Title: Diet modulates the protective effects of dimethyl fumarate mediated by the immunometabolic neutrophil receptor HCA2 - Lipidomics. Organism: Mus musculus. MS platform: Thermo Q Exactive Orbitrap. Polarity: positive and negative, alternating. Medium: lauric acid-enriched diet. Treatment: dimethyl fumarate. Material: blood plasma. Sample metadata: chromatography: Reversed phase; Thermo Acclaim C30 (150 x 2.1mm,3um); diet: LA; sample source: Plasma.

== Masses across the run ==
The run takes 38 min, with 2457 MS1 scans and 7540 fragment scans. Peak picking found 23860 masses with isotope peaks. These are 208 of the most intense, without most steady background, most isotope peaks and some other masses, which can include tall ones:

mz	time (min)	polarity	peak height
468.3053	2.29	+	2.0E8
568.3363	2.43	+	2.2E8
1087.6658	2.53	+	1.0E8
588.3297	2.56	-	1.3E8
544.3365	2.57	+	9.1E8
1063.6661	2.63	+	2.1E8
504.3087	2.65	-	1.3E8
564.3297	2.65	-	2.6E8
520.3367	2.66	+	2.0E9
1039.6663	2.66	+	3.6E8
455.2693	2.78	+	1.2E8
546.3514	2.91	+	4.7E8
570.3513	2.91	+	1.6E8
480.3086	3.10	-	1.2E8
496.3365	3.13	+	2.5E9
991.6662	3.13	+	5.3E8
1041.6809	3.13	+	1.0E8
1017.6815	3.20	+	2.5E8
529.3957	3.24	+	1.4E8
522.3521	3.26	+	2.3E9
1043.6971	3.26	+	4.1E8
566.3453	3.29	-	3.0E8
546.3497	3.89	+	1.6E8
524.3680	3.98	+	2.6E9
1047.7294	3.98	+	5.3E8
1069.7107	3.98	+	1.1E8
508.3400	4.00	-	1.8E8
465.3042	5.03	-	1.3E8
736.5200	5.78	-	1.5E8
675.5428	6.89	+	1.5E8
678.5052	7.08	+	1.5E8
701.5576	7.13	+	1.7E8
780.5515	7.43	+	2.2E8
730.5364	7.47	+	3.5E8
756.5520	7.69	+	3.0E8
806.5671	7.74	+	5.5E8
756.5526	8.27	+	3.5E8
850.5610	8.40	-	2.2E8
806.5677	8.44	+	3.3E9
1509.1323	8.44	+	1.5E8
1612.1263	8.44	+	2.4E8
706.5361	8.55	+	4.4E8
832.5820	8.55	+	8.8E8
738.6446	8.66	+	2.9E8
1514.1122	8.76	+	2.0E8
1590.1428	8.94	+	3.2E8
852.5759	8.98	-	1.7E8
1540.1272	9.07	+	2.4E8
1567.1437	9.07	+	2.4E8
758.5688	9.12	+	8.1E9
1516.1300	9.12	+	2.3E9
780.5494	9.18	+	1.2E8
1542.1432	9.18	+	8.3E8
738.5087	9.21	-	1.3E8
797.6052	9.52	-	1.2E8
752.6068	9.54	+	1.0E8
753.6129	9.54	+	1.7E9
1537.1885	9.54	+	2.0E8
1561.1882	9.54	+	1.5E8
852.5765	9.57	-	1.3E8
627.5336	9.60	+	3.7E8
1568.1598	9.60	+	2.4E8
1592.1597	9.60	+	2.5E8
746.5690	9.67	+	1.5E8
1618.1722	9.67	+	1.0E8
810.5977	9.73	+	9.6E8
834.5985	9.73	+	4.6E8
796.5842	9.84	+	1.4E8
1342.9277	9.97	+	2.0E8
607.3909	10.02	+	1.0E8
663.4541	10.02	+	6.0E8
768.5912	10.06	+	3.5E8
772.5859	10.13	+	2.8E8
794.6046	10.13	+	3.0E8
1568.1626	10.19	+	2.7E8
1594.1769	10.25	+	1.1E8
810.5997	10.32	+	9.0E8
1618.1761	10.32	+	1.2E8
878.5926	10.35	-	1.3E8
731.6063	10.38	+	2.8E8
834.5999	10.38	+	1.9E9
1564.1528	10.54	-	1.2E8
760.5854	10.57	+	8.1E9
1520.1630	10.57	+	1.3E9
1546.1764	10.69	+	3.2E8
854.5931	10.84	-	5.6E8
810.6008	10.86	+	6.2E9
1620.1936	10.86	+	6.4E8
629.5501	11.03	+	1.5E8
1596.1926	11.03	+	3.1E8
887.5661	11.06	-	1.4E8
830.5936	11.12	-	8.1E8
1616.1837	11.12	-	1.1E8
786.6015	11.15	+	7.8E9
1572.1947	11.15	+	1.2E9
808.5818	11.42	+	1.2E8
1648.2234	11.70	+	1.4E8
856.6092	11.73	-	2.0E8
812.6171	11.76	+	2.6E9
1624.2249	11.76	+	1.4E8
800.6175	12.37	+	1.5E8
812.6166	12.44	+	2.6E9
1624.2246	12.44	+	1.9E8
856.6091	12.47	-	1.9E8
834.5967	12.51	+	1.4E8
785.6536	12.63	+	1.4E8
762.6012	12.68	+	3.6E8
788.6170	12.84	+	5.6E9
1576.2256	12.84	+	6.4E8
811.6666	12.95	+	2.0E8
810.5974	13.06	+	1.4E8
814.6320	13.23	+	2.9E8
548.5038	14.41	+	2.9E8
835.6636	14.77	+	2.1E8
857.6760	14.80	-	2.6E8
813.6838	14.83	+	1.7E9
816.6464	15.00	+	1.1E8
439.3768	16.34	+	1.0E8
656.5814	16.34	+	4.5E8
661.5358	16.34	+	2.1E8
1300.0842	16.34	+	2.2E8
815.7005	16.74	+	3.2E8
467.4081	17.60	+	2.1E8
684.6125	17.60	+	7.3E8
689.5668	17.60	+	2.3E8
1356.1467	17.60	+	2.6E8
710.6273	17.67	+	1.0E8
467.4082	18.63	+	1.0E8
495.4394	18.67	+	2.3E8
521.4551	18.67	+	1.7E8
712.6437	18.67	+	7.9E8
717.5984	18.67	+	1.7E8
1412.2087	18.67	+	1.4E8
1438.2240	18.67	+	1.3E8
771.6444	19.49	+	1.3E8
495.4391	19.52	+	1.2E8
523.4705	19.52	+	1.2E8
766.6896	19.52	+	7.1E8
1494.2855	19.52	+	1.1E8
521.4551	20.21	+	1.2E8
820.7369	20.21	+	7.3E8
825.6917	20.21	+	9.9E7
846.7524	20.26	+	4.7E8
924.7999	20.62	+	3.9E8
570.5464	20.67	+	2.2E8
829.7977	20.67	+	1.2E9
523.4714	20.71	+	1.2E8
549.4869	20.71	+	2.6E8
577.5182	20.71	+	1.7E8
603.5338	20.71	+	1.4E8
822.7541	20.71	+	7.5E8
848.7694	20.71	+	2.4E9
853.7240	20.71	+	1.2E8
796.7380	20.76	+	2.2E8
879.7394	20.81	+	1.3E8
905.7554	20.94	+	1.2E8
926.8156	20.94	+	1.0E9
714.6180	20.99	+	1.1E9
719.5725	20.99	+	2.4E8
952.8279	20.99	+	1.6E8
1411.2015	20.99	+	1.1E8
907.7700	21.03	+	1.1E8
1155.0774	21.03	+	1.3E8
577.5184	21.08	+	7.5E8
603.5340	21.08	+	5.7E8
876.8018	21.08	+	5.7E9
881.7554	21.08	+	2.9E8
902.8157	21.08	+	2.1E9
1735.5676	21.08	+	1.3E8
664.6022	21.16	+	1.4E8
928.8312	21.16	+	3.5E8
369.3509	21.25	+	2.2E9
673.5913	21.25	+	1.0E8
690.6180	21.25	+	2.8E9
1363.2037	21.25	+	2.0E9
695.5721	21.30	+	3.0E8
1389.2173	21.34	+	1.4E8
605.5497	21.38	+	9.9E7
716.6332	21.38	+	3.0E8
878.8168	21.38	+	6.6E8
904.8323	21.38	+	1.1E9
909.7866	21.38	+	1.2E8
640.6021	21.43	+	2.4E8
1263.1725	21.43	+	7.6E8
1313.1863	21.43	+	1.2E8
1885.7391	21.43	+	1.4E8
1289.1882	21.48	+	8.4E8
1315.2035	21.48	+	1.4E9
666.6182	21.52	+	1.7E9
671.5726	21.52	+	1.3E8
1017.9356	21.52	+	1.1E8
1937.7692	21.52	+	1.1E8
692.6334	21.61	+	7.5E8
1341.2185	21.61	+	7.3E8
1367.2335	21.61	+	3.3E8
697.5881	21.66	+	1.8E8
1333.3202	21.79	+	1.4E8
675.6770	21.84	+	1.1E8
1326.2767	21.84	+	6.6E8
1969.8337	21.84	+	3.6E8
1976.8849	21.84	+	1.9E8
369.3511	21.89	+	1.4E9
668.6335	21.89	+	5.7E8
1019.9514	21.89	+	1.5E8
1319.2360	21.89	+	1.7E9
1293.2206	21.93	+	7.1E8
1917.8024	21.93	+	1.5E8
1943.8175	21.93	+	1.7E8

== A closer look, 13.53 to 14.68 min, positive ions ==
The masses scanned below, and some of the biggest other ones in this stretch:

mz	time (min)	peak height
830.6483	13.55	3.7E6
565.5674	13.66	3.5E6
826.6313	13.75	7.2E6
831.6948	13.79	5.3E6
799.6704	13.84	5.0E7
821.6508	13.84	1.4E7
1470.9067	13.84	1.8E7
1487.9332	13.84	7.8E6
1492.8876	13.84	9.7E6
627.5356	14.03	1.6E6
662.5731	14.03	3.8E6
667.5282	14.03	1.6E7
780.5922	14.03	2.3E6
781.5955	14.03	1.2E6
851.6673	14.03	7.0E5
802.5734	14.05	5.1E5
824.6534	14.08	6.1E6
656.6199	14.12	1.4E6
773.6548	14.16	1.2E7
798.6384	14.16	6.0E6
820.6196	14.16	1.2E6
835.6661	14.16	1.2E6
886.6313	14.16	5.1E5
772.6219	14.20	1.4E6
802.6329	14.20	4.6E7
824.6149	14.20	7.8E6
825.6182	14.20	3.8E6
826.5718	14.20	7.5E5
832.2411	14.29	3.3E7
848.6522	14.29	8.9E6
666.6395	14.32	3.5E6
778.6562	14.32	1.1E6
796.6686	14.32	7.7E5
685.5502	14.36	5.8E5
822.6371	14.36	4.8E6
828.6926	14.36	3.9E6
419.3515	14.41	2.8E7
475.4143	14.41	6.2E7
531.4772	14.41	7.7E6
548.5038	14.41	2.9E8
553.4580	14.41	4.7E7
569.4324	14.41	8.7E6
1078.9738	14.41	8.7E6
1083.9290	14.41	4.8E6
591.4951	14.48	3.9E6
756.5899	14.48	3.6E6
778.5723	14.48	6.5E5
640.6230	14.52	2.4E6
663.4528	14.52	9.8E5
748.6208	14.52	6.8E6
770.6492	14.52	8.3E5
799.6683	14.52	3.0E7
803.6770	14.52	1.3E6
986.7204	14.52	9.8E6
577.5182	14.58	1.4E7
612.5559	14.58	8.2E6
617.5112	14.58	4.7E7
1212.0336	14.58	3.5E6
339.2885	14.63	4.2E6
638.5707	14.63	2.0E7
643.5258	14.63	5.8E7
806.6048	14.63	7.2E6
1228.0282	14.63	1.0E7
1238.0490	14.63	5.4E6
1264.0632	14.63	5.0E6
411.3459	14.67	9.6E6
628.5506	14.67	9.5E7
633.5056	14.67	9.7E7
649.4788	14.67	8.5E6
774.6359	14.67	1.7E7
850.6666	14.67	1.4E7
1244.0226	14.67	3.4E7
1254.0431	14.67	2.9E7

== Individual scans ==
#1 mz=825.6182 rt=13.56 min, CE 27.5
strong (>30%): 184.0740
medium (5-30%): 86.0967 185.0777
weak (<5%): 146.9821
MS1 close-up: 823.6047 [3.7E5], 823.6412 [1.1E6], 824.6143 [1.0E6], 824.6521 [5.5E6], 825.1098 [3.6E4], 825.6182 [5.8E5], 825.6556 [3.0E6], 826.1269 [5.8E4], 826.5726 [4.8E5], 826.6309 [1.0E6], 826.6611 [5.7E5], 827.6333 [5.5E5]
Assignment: Tentative composition C47H87NO8P+. The spectrum may be mixed.

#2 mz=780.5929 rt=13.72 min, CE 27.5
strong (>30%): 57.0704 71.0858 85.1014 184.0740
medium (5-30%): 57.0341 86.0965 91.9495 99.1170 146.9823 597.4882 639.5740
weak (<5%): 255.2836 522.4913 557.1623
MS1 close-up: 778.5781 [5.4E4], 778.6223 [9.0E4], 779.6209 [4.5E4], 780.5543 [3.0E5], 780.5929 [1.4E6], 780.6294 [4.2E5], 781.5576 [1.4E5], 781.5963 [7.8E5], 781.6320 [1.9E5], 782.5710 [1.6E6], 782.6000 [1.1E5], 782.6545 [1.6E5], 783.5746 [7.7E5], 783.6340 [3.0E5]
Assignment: Tentative composition C45H83NO7P+. Likely class: Glycerophospholipids.
Peak assignments:
639.5740: C43H75O3+
522.4913: C33H64NO3+
184.0740: C5H15NO4P+
99.1170: C7H15+
86.0965: C5H12N+
85.1014: C6H13+
71.0858: C5H11+
57.0704: C4H9+
57.0341: C3H5O+

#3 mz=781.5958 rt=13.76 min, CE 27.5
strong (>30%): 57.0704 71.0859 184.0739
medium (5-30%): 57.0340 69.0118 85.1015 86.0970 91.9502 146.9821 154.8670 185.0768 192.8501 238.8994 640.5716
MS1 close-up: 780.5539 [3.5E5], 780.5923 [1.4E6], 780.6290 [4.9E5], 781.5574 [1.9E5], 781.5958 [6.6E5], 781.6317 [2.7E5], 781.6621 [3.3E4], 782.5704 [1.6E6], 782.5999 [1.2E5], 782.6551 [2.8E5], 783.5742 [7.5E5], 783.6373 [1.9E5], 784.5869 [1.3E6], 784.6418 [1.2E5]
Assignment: The ion is C45H83NO7P+. Likely class: Glycerophospholipids. What was isolated is the M+1 isotope of that ion.

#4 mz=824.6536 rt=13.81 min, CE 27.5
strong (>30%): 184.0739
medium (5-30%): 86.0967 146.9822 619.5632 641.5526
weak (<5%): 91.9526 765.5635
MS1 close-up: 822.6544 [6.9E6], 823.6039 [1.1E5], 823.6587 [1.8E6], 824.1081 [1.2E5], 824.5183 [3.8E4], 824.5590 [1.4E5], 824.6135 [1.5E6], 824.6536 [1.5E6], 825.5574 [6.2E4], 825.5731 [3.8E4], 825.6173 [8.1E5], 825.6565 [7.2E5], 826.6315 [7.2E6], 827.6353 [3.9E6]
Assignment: Likely the lipid PC O-40:4 (C48H90NO7P, [M+H]+). The spectrum may be mixed.
Peak assignments:
641.5526: C42H73O4+
184.0739: C5H15NO4P+
86.0967: C5H12N+

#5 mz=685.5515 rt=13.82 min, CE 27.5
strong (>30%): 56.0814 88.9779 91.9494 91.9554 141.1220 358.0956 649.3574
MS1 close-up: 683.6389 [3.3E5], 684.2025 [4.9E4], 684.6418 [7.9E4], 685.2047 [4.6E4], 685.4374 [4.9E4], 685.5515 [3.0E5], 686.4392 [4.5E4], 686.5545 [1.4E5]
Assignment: Tentative composition C42H78KO4+. This ion alone may not settle the call. Much of the strong signal is not assigned to this ion.

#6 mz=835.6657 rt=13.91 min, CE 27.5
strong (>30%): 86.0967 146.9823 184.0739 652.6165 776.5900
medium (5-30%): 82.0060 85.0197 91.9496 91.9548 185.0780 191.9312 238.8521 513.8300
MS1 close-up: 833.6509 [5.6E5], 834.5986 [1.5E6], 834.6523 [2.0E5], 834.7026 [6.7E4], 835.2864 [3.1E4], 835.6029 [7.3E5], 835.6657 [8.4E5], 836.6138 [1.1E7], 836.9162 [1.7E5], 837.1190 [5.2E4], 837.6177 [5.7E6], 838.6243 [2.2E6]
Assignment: Ion C47H93N2NaO6P+, likely [M+Na]+ of C47H93N2O6P; structure open. Likely class: Sphingolipids. This scan alone may not settle the call.
Peak assignments:
776.5900: C44H84NNaO6P+ (C3H9N lost)
146.9823: C2H5NaO4P+
86.0967: C5H12N+

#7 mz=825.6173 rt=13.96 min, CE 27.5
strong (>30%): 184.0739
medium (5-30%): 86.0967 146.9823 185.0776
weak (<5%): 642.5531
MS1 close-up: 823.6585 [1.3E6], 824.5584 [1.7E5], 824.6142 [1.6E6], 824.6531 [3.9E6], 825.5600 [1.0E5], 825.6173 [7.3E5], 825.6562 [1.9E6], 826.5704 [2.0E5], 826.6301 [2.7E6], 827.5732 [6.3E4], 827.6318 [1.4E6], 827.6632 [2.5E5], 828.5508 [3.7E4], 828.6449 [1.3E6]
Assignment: Tentative composition C47H87NO8P+. The spectrum may be mixed.

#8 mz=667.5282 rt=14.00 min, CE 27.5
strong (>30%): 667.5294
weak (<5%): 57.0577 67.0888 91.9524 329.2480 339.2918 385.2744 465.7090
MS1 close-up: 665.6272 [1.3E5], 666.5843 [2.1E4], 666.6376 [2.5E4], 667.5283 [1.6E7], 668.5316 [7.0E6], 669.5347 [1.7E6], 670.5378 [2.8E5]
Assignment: Tentative composition C41H72NaO5+. Likely class: Glycerolipids. This ion alone may not settle the call.
Peak assignments:
667.5294: precursor
339.2918: C21H39O3+

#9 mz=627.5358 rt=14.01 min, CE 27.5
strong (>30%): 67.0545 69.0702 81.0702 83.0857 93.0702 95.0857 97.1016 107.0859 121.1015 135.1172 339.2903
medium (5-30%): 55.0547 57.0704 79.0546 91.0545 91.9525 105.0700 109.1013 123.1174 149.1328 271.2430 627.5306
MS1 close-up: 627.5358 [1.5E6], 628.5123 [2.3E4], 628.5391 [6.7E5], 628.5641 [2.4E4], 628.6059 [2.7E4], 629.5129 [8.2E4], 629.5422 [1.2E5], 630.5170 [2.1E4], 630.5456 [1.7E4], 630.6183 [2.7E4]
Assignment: Ion C41H71O4+, likely [M+H-H2O]+ of C41H72O5; structure open. Likely class: Glycerolipids.
Peak assignments:
627.5306: precursor
339.2903: C21H39O3+
271.2430: C20H31+
149.1328: C11H17+
135.1172: C10H15+
123.1174: C9H15+
121.1015: C9H13+
109.1013: C8H13+
107.0859: C8H11+
105.0700: C8H9+
97.1016: C7H13+
95.0857: C7H11+
93.0702: C7H9+
91.0545: C7H7+
83.0857: C6H11+
81.0702: C6H9+
79.0546: C6H7+
69.0702: C5H9+
67.0545: C5H7+
57.0704: C4H9+
55.0547: C4H7+

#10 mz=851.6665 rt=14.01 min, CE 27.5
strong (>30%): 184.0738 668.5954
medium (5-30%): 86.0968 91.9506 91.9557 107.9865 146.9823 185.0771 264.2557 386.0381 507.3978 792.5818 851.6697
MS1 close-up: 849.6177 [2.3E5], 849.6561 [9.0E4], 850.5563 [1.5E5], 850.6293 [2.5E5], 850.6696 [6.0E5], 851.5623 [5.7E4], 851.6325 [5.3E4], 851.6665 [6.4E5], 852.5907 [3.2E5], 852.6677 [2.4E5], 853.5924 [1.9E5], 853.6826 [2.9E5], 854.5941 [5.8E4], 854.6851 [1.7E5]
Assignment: Tentative composition C47H93N2NaO7P+.
Peak assignments:
851.6697: precursor
146.9823: C2H5NaO4P+
86.0968: C5H12N+

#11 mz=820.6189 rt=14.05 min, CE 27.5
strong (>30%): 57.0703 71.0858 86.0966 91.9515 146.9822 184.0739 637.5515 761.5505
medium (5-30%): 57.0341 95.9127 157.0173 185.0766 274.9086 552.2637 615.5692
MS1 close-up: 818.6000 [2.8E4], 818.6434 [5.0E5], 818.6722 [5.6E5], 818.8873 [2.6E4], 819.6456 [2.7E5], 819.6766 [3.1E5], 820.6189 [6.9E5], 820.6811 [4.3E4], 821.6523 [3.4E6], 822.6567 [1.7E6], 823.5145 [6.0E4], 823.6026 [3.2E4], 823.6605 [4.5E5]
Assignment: Lipid PC O-38:3 (C46H88NO7P, [M+Na]+); chains and positions are not fixed. This ion alone may not settle the call.
Peak assignments:
761.5505: C43H79NaO7P+ (C3H9N lost)
146.9822: C2H5NaO4P+
86.0966: C5H12N+
71.0858: C5H11+
57.0703: C4H9+
57.0341: C3H5O+

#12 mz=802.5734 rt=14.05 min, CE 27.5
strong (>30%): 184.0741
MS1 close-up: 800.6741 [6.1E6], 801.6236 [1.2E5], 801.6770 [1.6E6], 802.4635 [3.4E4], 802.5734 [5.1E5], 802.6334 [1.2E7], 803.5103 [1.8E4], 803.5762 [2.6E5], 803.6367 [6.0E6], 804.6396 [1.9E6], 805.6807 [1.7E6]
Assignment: The ion is C45H82NNaO7P+. Likely class: Glycerophospholipids. This ion alone may not settle the call.

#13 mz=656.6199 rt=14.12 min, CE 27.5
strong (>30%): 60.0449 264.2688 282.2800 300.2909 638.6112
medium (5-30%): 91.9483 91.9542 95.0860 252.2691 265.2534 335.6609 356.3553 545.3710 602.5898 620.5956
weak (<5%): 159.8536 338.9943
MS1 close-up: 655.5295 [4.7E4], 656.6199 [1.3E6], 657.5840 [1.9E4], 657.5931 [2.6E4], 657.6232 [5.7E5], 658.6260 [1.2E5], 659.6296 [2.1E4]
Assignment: The ion is C40H82NO5+.
Peak assignments:
638.6112: C40H80NO4+ (H2O lost)
620.5956: C40H78NO3+ (2 H2O lost)
602.5898: C40H76NO2+ (3 H2O lost)
356.3553: C22H46NO2+
300.2909: C18H38NO2+
282.2800: C18H36NO+
265.2534: C18H33O+
264.2688: C18H34N+
252.2691: C17H34N+
95.0860: C7H11+
60.0449: C2H6NO+

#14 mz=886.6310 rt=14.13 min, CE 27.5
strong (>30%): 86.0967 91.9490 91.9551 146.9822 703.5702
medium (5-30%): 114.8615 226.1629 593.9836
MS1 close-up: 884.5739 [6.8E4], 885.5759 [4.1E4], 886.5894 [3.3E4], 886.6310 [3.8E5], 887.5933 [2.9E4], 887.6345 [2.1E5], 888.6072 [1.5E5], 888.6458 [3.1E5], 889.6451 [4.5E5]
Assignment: Lipid PC 42:5 (C50H90NO8P, [M+Na]+); chains and positions are not fixed. This ion alone may not settle the call.
Peak assignments:
146.9822: C2H5NaO4P+
86.0967: C5H12N+

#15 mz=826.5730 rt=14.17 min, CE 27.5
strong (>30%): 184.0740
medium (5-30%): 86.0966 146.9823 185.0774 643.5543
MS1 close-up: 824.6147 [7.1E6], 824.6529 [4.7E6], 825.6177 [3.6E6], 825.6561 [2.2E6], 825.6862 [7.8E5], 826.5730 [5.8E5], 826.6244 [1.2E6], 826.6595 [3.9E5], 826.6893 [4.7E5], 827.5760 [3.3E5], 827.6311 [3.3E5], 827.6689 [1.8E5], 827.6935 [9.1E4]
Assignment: The ion is C47H82NNaO7P+. Likely class: Glycerophospholipids. This ion alone may not settle the call.
Peak assignments:
146.9823: C2H5NaO4P+
86.0966: C5H12N+

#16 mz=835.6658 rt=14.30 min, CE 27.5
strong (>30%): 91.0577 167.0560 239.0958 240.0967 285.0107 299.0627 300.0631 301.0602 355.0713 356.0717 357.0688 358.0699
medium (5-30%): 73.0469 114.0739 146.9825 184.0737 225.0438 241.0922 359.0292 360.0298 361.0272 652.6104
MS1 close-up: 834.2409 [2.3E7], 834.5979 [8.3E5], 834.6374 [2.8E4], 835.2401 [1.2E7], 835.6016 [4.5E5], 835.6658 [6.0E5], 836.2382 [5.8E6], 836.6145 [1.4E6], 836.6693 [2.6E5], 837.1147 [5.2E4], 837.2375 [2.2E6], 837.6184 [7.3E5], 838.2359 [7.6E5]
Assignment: The ion is C47H93N2NaO6P+. This ion alone may not settle the call. The spectrum may be mixed.

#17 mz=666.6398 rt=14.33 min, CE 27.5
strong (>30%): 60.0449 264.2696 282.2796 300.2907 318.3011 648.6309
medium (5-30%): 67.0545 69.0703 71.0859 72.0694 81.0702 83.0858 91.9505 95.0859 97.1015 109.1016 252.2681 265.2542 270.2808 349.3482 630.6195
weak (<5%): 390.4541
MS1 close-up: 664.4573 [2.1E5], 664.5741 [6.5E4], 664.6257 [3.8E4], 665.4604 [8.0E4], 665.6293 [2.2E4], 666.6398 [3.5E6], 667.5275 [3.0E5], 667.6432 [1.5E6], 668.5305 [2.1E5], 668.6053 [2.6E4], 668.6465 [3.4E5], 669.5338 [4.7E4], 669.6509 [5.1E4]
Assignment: Ion C42H84NO4+, likely [M+H]+ of C42H83NO4; structure open. Likely class: Sphingolipids.
Peak assignments:
648.6309: C42H82NO3+ (H2O lost)
630.6195: C42H80NO2+ (2 H2O lost)
349.3482: C24H45O+
318.3011: C18H40NO3+
300.2907: C18H38NO2+
282.2796: C18H36NO+
270.2808: C17H36NO+
265.2542: C18H33O+
264.2696: C18H34N+
252.2681: C17H34N+
109.1016: C8H13+
97.1015: C7H13+
95.0859: C7H11+
83.0858: C6H11+
81.0702: C6H9+
71.0859: C5H11+
69.0703: C5H9+
67.0545: C5H7+
60.0449: C2H6NO+

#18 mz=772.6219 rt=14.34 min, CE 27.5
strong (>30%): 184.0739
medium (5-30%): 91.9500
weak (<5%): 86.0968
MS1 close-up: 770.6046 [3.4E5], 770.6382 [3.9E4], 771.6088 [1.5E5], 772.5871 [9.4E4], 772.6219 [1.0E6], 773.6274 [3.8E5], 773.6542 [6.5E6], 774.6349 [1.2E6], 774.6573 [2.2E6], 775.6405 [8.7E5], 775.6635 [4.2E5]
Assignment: Ion C44H87NO7P+, likely [M+H]+ of C44H86NO7P; structure open. Likely class: Glycerophospholipids.
Peak assignments:
184.0739: C5H15NO4P+
86.0968: C5H12N+

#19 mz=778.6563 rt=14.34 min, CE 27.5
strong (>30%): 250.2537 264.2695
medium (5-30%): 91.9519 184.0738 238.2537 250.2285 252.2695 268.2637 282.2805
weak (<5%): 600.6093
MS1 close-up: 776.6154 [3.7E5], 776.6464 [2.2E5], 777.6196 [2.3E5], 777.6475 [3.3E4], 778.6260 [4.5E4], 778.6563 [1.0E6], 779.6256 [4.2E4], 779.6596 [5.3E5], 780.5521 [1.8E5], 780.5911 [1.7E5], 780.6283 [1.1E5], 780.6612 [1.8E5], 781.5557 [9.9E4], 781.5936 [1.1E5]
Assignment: Ion C47H88NO7+, likely [M+H-H2O]+ of C47H89NO8; structure open.
Peak assignments:
600.6093: C41H78NO+
282.2805: C18H36NO+
268.2637: C17H34NO+
264.2695: C18H34N+
252.2695: C17H34N+
250.2537: C17H32N+
238.2537: C16H32N+

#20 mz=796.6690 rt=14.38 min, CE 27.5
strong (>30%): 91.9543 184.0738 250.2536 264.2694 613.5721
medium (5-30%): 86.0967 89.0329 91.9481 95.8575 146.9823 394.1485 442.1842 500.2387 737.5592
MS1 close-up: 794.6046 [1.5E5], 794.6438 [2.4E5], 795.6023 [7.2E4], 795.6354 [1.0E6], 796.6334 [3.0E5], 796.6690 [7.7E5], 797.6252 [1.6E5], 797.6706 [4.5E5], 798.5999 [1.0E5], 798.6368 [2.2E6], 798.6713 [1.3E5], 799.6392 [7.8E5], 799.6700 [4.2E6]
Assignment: Lipid: HexCer 41:2;O2 (C47H89NO8, [M+H]+). Sum composition; the individual chains are not resolved.
Peak assignments:
264.2694: C18H34N+
250.2536: C17H32N+

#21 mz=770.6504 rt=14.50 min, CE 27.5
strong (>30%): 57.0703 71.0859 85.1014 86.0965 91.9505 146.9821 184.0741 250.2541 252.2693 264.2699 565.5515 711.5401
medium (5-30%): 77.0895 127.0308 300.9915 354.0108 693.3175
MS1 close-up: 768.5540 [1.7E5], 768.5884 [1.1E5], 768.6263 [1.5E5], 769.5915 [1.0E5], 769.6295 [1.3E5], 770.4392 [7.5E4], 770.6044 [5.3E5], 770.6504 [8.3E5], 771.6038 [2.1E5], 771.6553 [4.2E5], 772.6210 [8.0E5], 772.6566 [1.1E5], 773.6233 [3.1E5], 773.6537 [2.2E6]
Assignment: Fragments are those of a hexosylceramide. Mass fits HexCer 39:1;O2, C45H87NO8, as [M+H]+. Sum composition; the individual chains are not resolved.
Peak assignments:
264.2699: C18H34N+
252.2693: C17H34N+
250.2541: C17H32N+
85.1014: C6H13+
71.0859: C5H11+
57.0703: C4H9+

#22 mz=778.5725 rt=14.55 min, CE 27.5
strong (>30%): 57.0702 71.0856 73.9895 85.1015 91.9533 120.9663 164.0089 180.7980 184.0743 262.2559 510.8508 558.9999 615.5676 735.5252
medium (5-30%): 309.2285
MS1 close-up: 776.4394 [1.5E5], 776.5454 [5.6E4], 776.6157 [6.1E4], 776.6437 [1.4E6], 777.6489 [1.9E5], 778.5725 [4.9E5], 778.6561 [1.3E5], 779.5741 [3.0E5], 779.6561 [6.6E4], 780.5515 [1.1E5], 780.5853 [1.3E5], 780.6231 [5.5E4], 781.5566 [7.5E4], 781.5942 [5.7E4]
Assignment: Tentative composition C43H82NNaO7P+. This ion alone may not settle the call.
Peak assignments:
262.2559: C18H32N+
164.0089: C2H8NNaO4P+
85.1015: C6H13+
71.0856: C5H11+
57.0702: C4H9+

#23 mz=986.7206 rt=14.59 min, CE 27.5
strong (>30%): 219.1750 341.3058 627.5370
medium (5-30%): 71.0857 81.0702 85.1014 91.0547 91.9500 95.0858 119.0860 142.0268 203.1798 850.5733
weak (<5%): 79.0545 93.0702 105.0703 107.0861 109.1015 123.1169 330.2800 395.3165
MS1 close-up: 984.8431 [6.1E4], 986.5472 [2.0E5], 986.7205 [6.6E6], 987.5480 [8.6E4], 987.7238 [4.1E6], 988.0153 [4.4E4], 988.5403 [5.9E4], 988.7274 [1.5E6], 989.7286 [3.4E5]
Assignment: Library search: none. No formula scored well. Small ions: 119.0860 C9H11+, 95.0858 C7H11+, 91.0547 C7H7+, 85.1014 C6H13+, 81.0702 C6H9+, 71.0857 C5H11+.

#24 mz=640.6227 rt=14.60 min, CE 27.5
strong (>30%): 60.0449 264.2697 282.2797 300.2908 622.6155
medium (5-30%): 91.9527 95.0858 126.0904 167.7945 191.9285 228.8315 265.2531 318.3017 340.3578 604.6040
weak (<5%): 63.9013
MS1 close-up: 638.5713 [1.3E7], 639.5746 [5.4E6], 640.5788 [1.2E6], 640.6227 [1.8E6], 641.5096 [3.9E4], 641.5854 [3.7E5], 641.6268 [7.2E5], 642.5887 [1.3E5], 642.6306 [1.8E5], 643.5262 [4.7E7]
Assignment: A weak lead: Cer 40:0;O3, C40H81NO4, [M+H]+.
Peak assignments:
622.6155: C40H80NO3+ (H2O lost)
604.6040: C40H78NO2+ (2 H2O lost)
340.3578: C22H46NO+
318.3017: C18H40NO3+
300.2908: C18H38NO2+
282.2797: C18H36NO+
265.2531: C18H33O+
264.2697: C18H34N+
126.0904: C7H12NO+
95.0858: C7H11+
60.0449: C2H6NO+

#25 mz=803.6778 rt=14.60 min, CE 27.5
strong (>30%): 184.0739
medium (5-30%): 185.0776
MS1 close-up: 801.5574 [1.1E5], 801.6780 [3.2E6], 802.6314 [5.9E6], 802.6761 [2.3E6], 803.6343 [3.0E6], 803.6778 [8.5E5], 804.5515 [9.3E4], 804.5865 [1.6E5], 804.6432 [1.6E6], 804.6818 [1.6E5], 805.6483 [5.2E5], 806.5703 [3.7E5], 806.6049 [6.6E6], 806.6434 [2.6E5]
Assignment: Likely the lipid PC O-38:1 (C46H92NO7P, [M+H]+). What was isolated is the M+1 isotope of that ion. The spectrum may be mixed.

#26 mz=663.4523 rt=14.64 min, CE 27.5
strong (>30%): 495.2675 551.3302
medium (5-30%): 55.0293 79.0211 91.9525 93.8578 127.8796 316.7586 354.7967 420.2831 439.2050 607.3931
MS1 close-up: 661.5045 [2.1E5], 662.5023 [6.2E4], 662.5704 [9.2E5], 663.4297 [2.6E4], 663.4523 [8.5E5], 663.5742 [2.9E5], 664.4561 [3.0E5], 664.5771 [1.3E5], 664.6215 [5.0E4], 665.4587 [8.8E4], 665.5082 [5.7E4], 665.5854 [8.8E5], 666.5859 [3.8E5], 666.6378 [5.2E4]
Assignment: Likely Tris(2,4-di-tert-butylphenyl)phosphate, CC(C)(C)c1ccc(OP(=O)(Oc2ccc(C(C)(C)C)cc2C(C)(C)C)Oc2ccc(C(C)(C)C)cc2C(C)(C)C)c(C(C)(C)C)c1 or a close isomer (C42H63O4P, [M+H]+). Likely class: Organic phosphoric acids and derivatives.
Peak assignments:
607.3931: C38H56O4P+ (C4H8 lost)
551.3302: C34H48O4P+
495.2675: C30H40O4P+
439.2050: C26H32O4P+
Possible structures for C42H63O4P [M+H]+ (probability):
0.47 Tris(2,4-di-tert-butylphenyl)phosphate, CC(C)(C)c1ccc(OP(=O)(Oc2ccc(C(C)(C)C)cc2C(C)(C)C)Oc2ccc(C(C)(C)C)cc2C(C)(C)C)c(C(C)(C)C)c1
0.04 tris(3,5-ditert-butylphenyl) phosphate, CC(C)(C)c1cc(OP(=O)(Oc2cc(C(C)(C)C)cc(C(C)(C)C)c2)Oc2cc(C(C)(C)C)cc(C(C)(C)C)c2)cc(C(C)(C)C)c1
0.49 not listed

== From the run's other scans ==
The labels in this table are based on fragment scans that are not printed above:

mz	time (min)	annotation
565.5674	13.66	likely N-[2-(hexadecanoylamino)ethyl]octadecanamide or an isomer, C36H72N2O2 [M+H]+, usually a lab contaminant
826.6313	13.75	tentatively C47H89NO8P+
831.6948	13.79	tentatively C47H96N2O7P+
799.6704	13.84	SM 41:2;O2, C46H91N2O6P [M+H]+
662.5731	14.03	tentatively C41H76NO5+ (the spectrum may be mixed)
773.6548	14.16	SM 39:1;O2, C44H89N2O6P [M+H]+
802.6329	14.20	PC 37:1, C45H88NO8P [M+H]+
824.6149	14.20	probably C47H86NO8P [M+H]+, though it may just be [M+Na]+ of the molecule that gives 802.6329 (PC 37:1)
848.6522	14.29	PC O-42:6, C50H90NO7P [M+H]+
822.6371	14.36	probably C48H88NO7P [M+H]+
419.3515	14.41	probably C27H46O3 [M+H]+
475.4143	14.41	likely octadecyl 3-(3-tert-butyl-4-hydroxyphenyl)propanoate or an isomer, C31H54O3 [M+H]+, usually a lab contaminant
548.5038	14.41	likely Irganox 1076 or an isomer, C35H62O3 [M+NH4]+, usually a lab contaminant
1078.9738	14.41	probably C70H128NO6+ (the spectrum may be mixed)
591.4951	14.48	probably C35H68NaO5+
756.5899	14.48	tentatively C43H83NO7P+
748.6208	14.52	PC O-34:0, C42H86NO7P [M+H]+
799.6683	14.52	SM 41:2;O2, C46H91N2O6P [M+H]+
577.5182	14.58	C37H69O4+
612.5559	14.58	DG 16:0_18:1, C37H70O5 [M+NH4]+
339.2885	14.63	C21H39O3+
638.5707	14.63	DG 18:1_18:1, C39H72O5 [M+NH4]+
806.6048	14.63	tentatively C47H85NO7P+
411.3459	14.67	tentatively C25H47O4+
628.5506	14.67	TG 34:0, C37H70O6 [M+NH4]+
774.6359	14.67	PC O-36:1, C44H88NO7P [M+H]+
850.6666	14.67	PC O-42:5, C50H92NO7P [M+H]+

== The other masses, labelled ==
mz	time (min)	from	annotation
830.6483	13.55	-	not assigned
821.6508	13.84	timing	probably [M+Na]+ of the molecule that gives 799.6704 (SM 41:2;O2)
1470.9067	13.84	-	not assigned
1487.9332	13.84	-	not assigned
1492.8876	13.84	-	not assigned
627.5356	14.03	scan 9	probably C41H72O5 [M+H-H2O]+
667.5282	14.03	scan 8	tentatively C41H72NaO5+
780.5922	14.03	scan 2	tentatively C45H83NO7P+
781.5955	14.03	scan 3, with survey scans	probably an isotope peak of 780.5922
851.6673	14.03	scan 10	tentatively C47H93N2NaO7P+
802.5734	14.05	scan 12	probably C45H82NNaO7P+
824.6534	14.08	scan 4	likely PC O-40:4, C48H90NO7P [M+H]+ (the spectrum may be mixed)
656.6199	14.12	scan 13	C40H82NO5+
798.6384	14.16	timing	probably [M+H]+ of the molecule that gives 820.6196 (likely PC O-38:3)
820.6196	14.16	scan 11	likely PC O-38:3, C46H88NO7P [M+Na]+
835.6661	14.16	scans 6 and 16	probably C47H93N2O6P [M+Na]+
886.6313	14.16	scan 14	likely PC 42:5, C50H90NO8P [M+Na]+
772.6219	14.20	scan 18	probably C44H86NO7P [M+H]+
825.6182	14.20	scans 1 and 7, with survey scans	probably an isotope peak of 824.6149
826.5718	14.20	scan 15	probably C47H82NNaO7P+
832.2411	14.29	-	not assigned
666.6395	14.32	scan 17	probably C42H83NO4 [M+H]+
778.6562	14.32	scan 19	probably C47H89NO8 [M+H-H2O]+
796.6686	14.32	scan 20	HexCer 41:2;O2, C47H89NO8 [M+H]+
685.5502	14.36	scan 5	tentatively C42H78KO4+ (the spectrum may be mixed)
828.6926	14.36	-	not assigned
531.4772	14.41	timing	probably [M+H]+ of the molecule that gives 548.5038 (likely Irganox 1076 or an isomer), usually a lab contaminant
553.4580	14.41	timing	probably [M+Na]+ of the molecule that gives 548.5038 (likely Irganox 1076 or an isomer), usually a lab contaminant
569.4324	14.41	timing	probably [M+K]+ of the molecule that gives 548.5038 (likely Irganox 1076 or an isomer), usually a lab contaminant
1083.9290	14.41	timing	probably [2M+Na]+ of the molecule that gives 548.5038 (likely Irganox 1076 or an isomer), usually a lab contaminant
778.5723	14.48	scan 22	tentatively C43H82NNaO7P+
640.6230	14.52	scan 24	tentatively Cer 40:0;O3, C40H81NO4 [M+H]+
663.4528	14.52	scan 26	likely Tris(2,4-di-tert-butylphenyl)phosphate or an isomer, C42H63O4P [M+H]+, usually a lab contaminant
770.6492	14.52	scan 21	HexCer 39:1;O2, C45H87NO8 [M+H]+
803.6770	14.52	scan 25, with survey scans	probably an isotope peak of 802.6760
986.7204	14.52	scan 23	not assigned
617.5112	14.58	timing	probably [M+Na]+ of the molecule that gives 612.5559 (DG 16:0_18:1)
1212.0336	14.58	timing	probably [2M+Na]+ of the molecule that gives 612.5559 (DG 16:0_18:1)
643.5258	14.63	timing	probably [M+Na]+ of the molecule that gives 638.5707 (DG 18:1_18:1)
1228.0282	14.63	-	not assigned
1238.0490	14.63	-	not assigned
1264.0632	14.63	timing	probably [2M+Na]+ of the molecule that gives 638.5707 (DG 18:1_18:1)
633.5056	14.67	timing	probably [M+Na]+ of the molecule that gives 628.5506 (TG 34:0)
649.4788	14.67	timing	probably [M+K]+ of the molecule that gives 628.5506 (TG 34:0)
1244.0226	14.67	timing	probably [2M+Na]+ of the molecule that gives 628.5506 (TG 34:0)
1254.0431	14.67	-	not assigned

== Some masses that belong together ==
- At 13.84 min, 2 masses probably come from one molecule, SM 41:2;O2 (C46H91N2O6P): 799.6704 [M+H]+ and 821.6508 [M+Na]+.
- At 14.16 min, 2 masses probably come from one molecule, likely PC O-38:3 (C46H88NO7P): 820.6196 [M+Na]+ and 798.6384 [M+H]+.
- At 14.41 min, 5 masses probably come from one molecule, likely Irganox 1076 or an isomer (C35H62O3), usually a lab contaminant: 548.5038 [M+NH4]+, 531.4772 [M+H]+, 553.4580 [M+Na]+, 569.4324 [M+K]+ and 1083.9290 [2M+Na]+.
- At 14.58 min, 3 masses probably come from one molecule, DG 16:0_18:1 (C37H70O5): 612.5559 [M+NH4]+, 617.5112 [M+Na]+ and 1212.0336 [2M+Na]+.
- At 14.63 min, 3 masses probably come from one molecule, DG 18:1_18:1 (C39H72O5): 638.5707 [M+NH4]+, 643.5258 [M+Na]+ and 1264.0632 [2M+Na]+.
- At 14.67 min, 4 masses probably come from one molecule, TG 34:0 (C37H70O6): 628.5506 [M+NH4]+, 633.5056 [M+Na]+, 649.4788 [M+K]+ and 1244.0226 [2M+Na]+.